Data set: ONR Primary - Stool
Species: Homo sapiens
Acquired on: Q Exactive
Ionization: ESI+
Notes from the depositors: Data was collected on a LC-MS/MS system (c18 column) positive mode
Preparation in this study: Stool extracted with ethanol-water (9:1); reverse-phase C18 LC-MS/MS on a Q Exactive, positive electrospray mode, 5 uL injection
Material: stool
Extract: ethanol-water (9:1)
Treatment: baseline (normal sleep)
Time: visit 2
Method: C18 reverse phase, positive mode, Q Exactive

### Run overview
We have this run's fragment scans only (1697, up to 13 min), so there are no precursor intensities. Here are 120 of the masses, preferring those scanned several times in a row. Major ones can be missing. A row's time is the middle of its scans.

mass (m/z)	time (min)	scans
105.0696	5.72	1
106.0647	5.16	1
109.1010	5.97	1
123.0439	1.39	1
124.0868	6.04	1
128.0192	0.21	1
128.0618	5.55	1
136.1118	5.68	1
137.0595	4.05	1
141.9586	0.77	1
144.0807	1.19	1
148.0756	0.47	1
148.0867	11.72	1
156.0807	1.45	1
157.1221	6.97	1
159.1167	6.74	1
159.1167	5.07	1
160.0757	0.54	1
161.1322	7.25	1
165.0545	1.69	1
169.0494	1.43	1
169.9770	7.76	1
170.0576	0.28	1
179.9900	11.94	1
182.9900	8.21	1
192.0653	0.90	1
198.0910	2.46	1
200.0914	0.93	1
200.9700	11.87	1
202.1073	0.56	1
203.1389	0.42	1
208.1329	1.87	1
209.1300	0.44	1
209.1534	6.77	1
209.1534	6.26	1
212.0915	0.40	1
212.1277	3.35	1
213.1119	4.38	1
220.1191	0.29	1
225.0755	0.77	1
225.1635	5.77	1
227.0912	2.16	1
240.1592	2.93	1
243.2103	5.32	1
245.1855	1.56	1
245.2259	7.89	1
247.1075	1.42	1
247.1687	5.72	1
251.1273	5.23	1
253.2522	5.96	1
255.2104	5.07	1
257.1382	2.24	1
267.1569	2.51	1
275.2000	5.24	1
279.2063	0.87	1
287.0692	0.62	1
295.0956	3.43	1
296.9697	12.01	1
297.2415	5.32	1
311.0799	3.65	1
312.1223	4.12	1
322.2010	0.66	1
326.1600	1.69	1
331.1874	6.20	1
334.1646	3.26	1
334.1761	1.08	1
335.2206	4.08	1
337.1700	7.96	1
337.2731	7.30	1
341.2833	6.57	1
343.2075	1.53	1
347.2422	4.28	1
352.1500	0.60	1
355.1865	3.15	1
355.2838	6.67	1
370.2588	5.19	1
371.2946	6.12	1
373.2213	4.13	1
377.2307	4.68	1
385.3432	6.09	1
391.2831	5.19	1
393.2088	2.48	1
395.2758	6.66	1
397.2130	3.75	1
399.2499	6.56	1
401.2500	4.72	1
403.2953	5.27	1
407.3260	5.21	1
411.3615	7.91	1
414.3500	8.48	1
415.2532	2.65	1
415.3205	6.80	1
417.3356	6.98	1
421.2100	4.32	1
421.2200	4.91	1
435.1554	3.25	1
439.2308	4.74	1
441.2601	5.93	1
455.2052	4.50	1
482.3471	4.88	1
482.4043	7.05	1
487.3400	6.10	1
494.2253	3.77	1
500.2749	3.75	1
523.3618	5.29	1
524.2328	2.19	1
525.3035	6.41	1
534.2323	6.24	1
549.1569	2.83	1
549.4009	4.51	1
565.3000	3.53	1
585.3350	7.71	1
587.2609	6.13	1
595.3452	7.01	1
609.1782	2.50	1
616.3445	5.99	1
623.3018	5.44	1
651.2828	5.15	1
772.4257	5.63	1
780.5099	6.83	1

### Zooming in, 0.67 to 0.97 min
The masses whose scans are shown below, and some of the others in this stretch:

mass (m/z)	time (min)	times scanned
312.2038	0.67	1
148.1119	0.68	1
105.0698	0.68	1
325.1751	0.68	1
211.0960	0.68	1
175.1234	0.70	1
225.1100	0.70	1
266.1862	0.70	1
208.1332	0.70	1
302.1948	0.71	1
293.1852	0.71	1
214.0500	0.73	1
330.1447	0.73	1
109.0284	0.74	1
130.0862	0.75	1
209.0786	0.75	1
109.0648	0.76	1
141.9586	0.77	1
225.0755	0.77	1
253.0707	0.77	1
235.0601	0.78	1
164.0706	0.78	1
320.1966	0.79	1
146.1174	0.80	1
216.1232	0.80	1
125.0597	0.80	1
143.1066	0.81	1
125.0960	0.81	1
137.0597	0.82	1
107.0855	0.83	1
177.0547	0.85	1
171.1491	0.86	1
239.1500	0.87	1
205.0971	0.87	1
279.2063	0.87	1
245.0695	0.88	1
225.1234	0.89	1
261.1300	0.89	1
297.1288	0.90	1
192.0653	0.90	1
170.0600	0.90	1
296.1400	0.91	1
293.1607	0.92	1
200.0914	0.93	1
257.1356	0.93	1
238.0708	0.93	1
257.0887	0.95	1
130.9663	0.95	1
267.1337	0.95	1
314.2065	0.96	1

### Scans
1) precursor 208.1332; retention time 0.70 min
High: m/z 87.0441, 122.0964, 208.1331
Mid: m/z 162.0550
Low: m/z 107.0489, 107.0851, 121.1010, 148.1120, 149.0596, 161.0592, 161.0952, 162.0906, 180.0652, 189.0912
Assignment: Ion formula C12H18NO2+; adduct and structure open. Confidence 0.99.
Peak assignments:
  m/z 87.0441 C4H7O2+
  m/z 107.0489 C7H7O+
  m/z 107.0851 C8H11+
  m/z 122.0964 C8H12N+ (C4H6O2 lost)
  m/z 148.1120 C10H14N+ (C2H4O2 lost)
  m/z 149.0596 C9H9O2+ (C3H9N lost)
  m/z 162.0906 C10H12NO+ (C2H6O lost)
  m/z 208.1331 C12H18NO2+ (precursor)
Candidates for C12H18NO2 [M]+, with the chance of each:
  4-(2,4,6-trimethylpyridin-1-ium-1-yl)butanoic acid, Cc1cc(C)[n+](CCCC(=O)O)c(C)c1, p=0.24
  not listed, p=0.76

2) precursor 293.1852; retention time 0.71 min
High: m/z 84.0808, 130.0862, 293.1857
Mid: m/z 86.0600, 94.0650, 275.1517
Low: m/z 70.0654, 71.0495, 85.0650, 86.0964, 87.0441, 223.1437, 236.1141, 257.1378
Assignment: Ion formula C16H25N2O3+; adduct and structure open. Confidence 0.99. Class: Carboxylic acids and derivatives.
Peak assignments:
  m/z 70.0654 C4H8N+
  m/z 71.0495 C4H7O+
  m/z 84.0808 C5H10N+
  m/z 85.0650 C5H9O+
  m/z 86.0600 C4H8NO+
  m/z 86.0964 C5H12N+
  m/z 87.0441 C4H7O2+
  m/z 94.0650 C6H8N+
  m/z 130.0862 C6H12NO2+
  m/z 223.1437 C12H19N2O2+ (C4H6O lost)
  m/z 275.1517 C16H21NO3+•
  m/z 293.1857 C16H25N2O3+ (precursor)

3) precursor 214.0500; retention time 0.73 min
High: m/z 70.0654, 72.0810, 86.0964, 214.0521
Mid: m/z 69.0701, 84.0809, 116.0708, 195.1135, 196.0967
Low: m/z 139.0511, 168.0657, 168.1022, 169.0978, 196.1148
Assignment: No annotation.

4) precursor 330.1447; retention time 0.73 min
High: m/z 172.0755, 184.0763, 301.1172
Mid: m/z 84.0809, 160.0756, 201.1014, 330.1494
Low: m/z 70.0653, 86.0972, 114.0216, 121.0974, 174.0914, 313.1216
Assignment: Level 4: C17H19N3O4 | [M+H]+.
Peak assignments:
  m/z 70.0653 C4H8N+
  m/z 84.0809 C5H10N+
  m/z 86.0972 C5H12N+
  m/z 121.0974 C4H13N2O2+
  m/z 160.0756 C10H10NO+
  m/z 172.0755 C11H10NO+
  m/z 174.0914 C11H12NO+
  m/z 184.0763 C12H10NO+
  m/z 201.1014 C12H13N2O+
  m/z 301.1172 C16H17N2O4+ (CH3N lost)

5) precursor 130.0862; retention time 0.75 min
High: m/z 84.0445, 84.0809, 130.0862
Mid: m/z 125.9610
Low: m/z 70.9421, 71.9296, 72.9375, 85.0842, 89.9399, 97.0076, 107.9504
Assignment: C6H12NO2+; most likely C6H11NO2 as [M+H]+. No structure assigned. Confidence 0.98. Class: Carboxylic acids and derivatives.
Peak assignments:
  m/z 84.0445 C4H6NO+ (C2H6O lost)
  m/z 84.0809 C5H10N+ (CH2O2 lost)
  m/z 130.0862 C6H12NO2+ (precursor)
Candidates for C6H11NO2 [M+H]+, with the chance of each:
  Pipecolic acid, O=C(O)C1CCCCN1, p=0.24
  N-Methyl-L-proline, CN1CCCC1C(=O)O, p=0.04
  not listed, p=0.72

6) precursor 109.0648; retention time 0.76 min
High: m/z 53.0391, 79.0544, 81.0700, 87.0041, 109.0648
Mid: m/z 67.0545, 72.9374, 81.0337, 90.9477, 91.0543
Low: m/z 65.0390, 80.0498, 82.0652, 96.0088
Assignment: Ion formula C7H9O+; adduct and structure open. Confidence 1.00.
Peak assignments:
  m/z 53.0391 C4H5+ (C3H4O lost)
  m/z 65.0390 C5H5+ (C2H4O lost)
  m/z 67.0545 C5H7+ (C2H2O lost)
  m/z 79.0544 C6H7+ (CH2O lost)
  m/z 81.0337 C5H5O+ (C2H4 lost)
  m/z 81.0700 C6H9+ (CO lost)
  m/z 91.0543 C7H7+ (H2O lost)
  m/z 109.0648 C7H9O+ (precursor)

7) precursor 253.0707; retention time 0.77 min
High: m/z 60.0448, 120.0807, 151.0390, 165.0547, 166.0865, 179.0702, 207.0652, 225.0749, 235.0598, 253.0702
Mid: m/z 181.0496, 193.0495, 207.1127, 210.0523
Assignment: Mass differences fit H2O to 235.0598, CO to 225.0749, CH2O2 to 207.0652, C2H2O3 to 179.0702. Low-mass fragments fit 60.0448 C2H6NO+.

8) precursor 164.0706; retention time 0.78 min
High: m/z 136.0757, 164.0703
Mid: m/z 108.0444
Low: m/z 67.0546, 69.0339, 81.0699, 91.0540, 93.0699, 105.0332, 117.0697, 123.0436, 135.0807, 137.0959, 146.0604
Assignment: Ion formula C9H10NO2+; adduct and structure open. Confidence 0.99.
Peak assignments:
  m/z 67.0546 C5H7+ (C4H3NO2 lost)
  m/z 69.0339 C4H5O+ (C5H5NO lost)
  m/z 81.0699 C6H9+ (C3HNO2 lost)
  m/z 91.0540 C7H7+ (C2H3NO2 lost)
  m/z 93.0699 C7H9+ (C2HNO2 lost)
  m/z 105.0332 C7H5O+ (C2H5NO lost)
  m/z 108.0444 C6H6NO+ (C3H4O lost)
  m/z 123.0436 C7H7O2+ (C2H3N lost)
  m/z 136.0757 C8H10NO+ (CO lost)
  m/z 146.0604 C9H8NO+ (H2O lost)
  m/z 164.0703 C9H10NO2+ (precursor)

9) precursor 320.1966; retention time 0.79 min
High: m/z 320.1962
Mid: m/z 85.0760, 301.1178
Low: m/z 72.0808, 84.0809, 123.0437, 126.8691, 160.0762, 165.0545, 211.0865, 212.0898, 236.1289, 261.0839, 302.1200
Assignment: Best ion formula, uncertain: C17H26N3O3+. Confidence 0.60.
Peak assignments:
  m/z 72.0808 C4H10N+
  m/z 84.0809 C5H10N+
  m/z 85.0760 C4H9N2+
  m/z 123.0437 C7H7O2+
  m/z 160.0762 C10H10NO+
  m/z 165.0545 C9H9O3+
  m/z 236.1289 C13H18NO3+ (C4H8N2 lost)
  m/z 320.1962 C17H26N3O3+ (precursor)

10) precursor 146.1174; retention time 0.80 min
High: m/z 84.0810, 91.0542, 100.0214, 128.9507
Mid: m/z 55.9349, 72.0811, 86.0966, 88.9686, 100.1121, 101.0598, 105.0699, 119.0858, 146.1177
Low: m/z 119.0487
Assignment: Ion formula C7H16NO2+; adduct and structure open.

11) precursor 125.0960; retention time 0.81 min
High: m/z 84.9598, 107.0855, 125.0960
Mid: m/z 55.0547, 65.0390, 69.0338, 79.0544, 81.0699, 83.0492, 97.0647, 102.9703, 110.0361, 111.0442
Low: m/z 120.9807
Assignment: C8H13O+; most likely C8H12O as [M+H]+. No structure assigned. Confidence 0.74.
Peak assignments:
  m/z 55.0547 C4H7+ (C4H6O lost)
  m/z 65.0390 C5H5+ (C3H8O lost)
  m/z 69.0338 C4H5O+ (C4H8 lost)
  m/z 79.0544 C6H7+ (C2H6O lost)
  m/z 81.0699 C6H9+ (C2H4O lost)
  m/z 83.0492 C5H7O+ (C3H6 lost)
  m/z 97.0647 C6H9O+ (C2H4 lost)
  m/z 107.0855 C8H11+ (H2O lost)
  m/z 125.0960 C8H13O+ (precursor)
Candidates for C8H12O [M+H]+, with the chance of each:
  3,6-dimethylcyclohex-3-en-1-one, CC1=CCC(C)C(=O)C1, p=0.05
  4,5-dimethylcyclohex-3-en-1-one, CC1=CCC(=O)CC1C, p=0.04
  3,5-Dimethyl-2-cyclohexen-1-one, CC1=CC(=O)CC(C)C1, p=0.03
  not listed, p=0.88

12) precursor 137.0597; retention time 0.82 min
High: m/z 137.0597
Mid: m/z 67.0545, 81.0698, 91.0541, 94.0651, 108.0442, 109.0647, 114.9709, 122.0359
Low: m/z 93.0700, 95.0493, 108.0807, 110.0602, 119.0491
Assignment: Ion formula C8H9O2+; adduct and structure open. Confidence 1.00.
Peak assignments:
  m/z 67.0545 C5H7+ (C3H2O2 lost)
  m/z 81.0698 C6H9+ (C2O2 lost)
  m/z 91.0541 C7H7+ (CH2O2 lost)
  m/z 93.0700 C7H9+ (CO2 lost)
  m/z 95.0493 C6H7O+ (C2H2O lost)
  m/z 109.0647 C7H9O+ (CO lost)
  m/z 119.0491 C8H7O+ (H2O lost)
  m/z 122.0359 C7H6O2+•
  m/z 137.0597 C8H9O2+ (precursor)

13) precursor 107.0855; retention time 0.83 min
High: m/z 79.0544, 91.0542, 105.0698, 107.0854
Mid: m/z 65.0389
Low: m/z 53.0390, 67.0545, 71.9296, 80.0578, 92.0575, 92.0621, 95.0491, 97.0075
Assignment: Elutes with scan 11, and the two masses fit one molecule, C8H12O, as [M+H]+ there and [M+H-H2O]+ here. That would make the ion C8H11+.
Peak assignments:
  m/z 53.0390 C4H5+ (C4H6 lost)
  m/z 65.0389 C5H5+ (C3H6 lost)
  m/z 67.0545 C5H7+ (C3H4 lost)
  m/z 79.0544 C6H7+ (C2H4 lost)
  m/z 91.0542 C7H7+ (CH4 lost)
  m/z 107.0854 C8H11+ (precursor)

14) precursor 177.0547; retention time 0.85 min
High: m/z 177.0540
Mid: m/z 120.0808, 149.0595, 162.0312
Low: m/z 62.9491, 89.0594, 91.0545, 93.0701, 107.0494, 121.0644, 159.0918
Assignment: Mass differences fit CO to 149.0595, C3H2O3 to 91.0545. Low-mass fragments fit 107.0494 C7H7O+, 91.0545 C7H7+.

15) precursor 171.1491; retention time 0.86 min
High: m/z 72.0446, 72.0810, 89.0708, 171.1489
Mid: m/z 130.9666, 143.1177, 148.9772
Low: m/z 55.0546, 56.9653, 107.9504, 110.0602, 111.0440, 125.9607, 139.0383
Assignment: [M+H]+ of C9H18N2O; best candidate, uncertain: 3-Cyclohexyl-1,1-dimethylurea, CN(C)C(=O)NC1CCCCC1. This scan alone may not settle the call. Confidence 0.51.
Peak assignments:
  m/z 55.0546 C4H7+
  m/z 72.0446 C3H6NO+ (C6H13N lost)
  m/z 72.0810 C4H10N+ (C5H9NO lost)
  m/z 89.0708 C3H9N2O+ (C6H10 lost)
  m/z 143.1177 C7H15N2O+ (C2H4 lost)
  m/z 171.1489 C9H19N2O+ (precursor)
Candidates for C9H18N2O [M+H]+, with the chance of each:
  3-Cyclohexyl-1,1-dimethylurea, CN(C)C(=O)NC1CCCCC1, p=0.51
  not listed, p=0.49

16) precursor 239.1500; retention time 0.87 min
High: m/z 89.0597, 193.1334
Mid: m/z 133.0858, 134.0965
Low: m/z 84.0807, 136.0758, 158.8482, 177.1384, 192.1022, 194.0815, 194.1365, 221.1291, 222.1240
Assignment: Low-mass fragments fit 134.0965 C9H12N+, 133.0858 C6H13O3+, 89.0597 C4H9O2+, 84.0807 C5H10N+.

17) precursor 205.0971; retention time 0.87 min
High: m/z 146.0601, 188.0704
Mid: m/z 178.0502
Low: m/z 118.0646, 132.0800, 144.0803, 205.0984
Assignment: [M+H]+ of Tryptophan (C11H12N2O2); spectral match. NC(Cc1c[nH]c2ccccc12)C(=O)O The spectrum does not separate it from O=C(O)CNCc1c[nH]c2ccccc12. Class: Organoheterocyclic compounds > Indoles and derivatives.
Peak assignments:
  m/z 118.0646 C8H8N+ (C3H5NO2 lost)
  m/z 132.0800 C9H10N+ (C2H3NO2 lost)
  m/z 144.0803 C10H10N+ (CH3NO2 lost)
  m/z 146.0601 C9H8NO+ (C2H5NO lost)
  m/z 188.0704 C11H10NO2+ (NH3 lost)
  m/z 205.0984 C11H13N2O2+ (precursor)

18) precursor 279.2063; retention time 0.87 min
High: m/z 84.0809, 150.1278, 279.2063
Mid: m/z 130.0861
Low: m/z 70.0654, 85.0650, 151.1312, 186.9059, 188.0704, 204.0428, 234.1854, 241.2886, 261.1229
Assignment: Ion formula C16H27N2O2+; adduct and structure open. Confidence 0.99. Class: Carboxylic acids and derivatives.
Peak assignments:
  m/z 84.0809 C5H10N+
  m/z 130.0861 C6H12NO2+
  m/z 150.1278 C10H16N+
  m/z 234.1854 C15H24NO+ (CH3NO lost)
  m/z 279.2063 C16H27N2O2+ (precursor)

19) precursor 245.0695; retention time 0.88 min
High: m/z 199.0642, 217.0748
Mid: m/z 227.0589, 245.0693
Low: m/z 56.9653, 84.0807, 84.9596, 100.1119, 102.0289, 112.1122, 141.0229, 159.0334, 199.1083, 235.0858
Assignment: Likely metal adduct ion. Confidence 0.85.

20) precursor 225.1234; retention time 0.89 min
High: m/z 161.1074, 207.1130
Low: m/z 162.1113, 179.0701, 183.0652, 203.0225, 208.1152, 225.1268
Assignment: C11H17N2O3+; most likely C11H16N2O3 as [M+H]+. No structure assigned. Confidence 0.93.
Peak assignments:
  m/z 161.1074 C10H13N2+ (CH2O2 + H2O lost)
  m/z 207.1130 C11H15N2O2+ (H2O lost)

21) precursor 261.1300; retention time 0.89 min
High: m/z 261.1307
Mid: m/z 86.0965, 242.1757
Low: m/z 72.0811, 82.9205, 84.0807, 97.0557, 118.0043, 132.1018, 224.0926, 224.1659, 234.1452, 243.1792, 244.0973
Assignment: Unknown.

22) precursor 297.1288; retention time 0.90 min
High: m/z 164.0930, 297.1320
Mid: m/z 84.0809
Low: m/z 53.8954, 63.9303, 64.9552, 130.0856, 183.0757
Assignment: Low-mass fragments fit 164.0930 C7H10N5+, 84.0809 C5H10N+.

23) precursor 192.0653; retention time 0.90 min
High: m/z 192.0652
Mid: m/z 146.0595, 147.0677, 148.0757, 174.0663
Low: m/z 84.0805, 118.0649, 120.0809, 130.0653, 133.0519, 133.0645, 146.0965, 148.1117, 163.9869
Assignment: Ion formula C10H10NO3+; adduct and structure open. Possibly formed in the source. Confidence 1.00.
Peak assignments:
  m/z 118.0649 C8H8N+ (C2H2O3 lost)
  m/z 120.0809 C8H10N+ (C2O3 lost)
  m/z 130.0653 C9H8N+ (CH2O3 lost)
  m/z 133.0519 C8H7NO+•
  m/z 133.0645 C9H9O+ (CHNO2 lost)
  m/z 146.0595 C9H8NO+ (CH2O2 lost)
  m/z 147.0677 C9H9NO+•
  m/z 148.0757 C9H10NO+ (CO2 lost)
  m/z 192.0652 C10H10NO3+ (precursor)

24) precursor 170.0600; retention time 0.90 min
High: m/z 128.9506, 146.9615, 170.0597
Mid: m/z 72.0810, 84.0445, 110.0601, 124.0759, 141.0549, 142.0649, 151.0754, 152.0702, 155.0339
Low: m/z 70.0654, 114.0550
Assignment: Best ion formula, uncertain: C11H8NO+. This scan alone may not settle the call.

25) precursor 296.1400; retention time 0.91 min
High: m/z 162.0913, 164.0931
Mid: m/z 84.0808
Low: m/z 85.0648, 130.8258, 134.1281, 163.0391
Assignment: Low-mass fragments fit 164.0931 C7H10N5+, 84.0808 C5H10N+.

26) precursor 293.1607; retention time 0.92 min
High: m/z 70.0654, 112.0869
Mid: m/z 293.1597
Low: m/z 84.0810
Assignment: Best ion formula, uncertain: C14H21N4O3+. Confidence 0.58.
Peak assignments:
  m/z 70.0654 C4H8N+
  m/z 112.0869 C5H10N3+
  m/z 293.1597 C14H21N4O3+ (precursor)

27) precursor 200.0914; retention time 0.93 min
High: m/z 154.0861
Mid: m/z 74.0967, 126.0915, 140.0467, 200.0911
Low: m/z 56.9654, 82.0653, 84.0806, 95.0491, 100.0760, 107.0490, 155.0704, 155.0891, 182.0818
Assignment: Ion formula C9H14NO4+; adduct and structure open. Confidence 1.00.
Peak assignments:
  m/z 82.0653 C5H8N+
  m/z 95.0491 C6H7O+
  m/z 100.0760 C5H10NO+
  m/z 126.0915 C7H12NO+ (C2H2O3 lost)
  m/z 140.0467 C7H8O3+•
  m/z 154.0861 C8H12NO2+ (CH2O2 lost)
  m/z 155.0704 C8H11O3+ (CH3NO lost)
  m/z 182.0818 C9H12NO3+ (H2O lost)
  m/z 200.0911 C9H14NO4+ (precursor)
Candidates for C9H13NO4 [M+H]+, with the chance of each:
  1-(2-oxopropanoyl)piperidine-2-carboxylic acid, CC(=O)C(=O)N1CCCCC1C(=O)O, p=0.23
  1-(2-oxobutanoyl)pyrrolidine-2-carboxylic acid, CCC(=O)C(=O)N1CCCC1C(=O)O, p=0.06
  not listed, p=0.71

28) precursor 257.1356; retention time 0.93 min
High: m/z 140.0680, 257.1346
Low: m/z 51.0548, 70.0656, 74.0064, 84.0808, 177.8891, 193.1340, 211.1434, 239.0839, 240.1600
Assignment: Low-mass fragments fit 84.0808 C5H10N+.

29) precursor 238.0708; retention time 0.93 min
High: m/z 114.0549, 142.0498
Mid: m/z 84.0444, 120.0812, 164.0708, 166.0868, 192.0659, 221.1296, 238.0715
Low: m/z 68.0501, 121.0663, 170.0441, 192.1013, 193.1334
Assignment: [M+H]+ of C11H11NO5; best candidate, uncertain: O=C(CN1C(=O)CCC1C(=O)O)c1ccco1. Confidence 0.69. Class: Carboxylic acids and derivatives.
Peak assignments:
  m/z 68.0501 C4H6N+
  m/z 84.0444 C4H6NO+
  m/z 114.0549 C5H8NO2+
  m/z 120.0812 C8H10N+
  m/z 142.0498 C6H8NO3+ (C5H4O2 lost)
  m/z 164.0708 C9H10NO2+ (C2H2O3 lost)
  m/z 166.0868 C9H12NO2+ (C2O3 lost)
  m/z 192.0659 C10H10NO3+ (CH2O2 lost)
  m/z 238.0715 C11H12NO5+ (precursor)
Candidates for C11H11NO5 [M+H]+, with the chance of each:
  O=C(CN1C(=O)CCC1C(=O)O)c1ccco1, p=0.69
  not listed, p=0.31

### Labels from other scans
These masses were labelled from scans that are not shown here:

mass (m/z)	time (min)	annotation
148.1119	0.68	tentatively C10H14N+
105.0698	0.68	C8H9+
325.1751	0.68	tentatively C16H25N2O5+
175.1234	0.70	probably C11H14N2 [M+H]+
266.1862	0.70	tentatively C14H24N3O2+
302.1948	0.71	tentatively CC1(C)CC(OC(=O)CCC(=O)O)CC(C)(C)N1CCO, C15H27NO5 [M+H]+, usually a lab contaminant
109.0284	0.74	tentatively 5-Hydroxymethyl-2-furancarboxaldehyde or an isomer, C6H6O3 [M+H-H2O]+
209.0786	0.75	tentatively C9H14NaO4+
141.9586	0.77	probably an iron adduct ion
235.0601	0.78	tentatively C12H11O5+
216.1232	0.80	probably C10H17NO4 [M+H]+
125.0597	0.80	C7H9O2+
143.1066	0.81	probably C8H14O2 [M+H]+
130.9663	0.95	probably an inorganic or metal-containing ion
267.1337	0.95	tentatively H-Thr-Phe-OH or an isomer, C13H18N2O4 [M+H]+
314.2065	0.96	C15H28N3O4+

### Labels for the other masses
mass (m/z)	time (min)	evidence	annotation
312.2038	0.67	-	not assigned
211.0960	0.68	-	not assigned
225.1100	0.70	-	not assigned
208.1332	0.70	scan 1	C12H18NO2+
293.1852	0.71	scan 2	C16H25N2O3+
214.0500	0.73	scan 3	not assigned
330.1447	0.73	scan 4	probably C17H19N3O4 [M+H]+
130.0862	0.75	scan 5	probably C6H11NO2 [M+H]+
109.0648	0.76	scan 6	C7H9O+
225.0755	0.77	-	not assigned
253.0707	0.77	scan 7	not assigned
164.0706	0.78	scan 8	C9H10NO2+
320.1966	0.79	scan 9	tentatively C17H26N3O3+
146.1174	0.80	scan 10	probably C7H16NO2+
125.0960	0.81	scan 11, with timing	probably [M+H-H2O]+ of the molecule that gives 143.1066 (C8H14O2)
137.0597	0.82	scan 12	C8H9O2+
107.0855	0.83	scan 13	C8H11+
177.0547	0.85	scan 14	not assigned
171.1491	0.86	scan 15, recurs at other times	tentatively 3-Cyclohexyl-1,1-dimethylurea, C9H18N2O [M+H]+ (perhaps background, or a peak's tail)
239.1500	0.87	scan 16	not assigned
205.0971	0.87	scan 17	putatively Tryptophan or an isomer, C11H12N2O2 [M+H]+
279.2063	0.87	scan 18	C16H27N2O2+
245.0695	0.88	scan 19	probably a metal adduct ion
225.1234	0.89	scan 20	probably C11H16N2O3 [M+H]+
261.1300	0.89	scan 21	not assigned
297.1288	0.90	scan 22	not assigned
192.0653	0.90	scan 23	C10H10NO3+
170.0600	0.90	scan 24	tentatively C11H8NO+
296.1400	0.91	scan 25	not assigned
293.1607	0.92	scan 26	tentatively C14H21N4O3+
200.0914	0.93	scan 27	C9H14NO4+
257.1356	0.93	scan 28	not assigned
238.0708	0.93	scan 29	tentatively O=C(CN1C(=O)CCC1C(=O)O)c1ccco1, C11H11NO5 [M+H]+
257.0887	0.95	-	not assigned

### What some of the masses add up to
- At 0.81 min, 2 masses probably come from one molecule, C8H14O2: 143.1066 [M+H]+ and 125.0960 [M+H-H2O]+.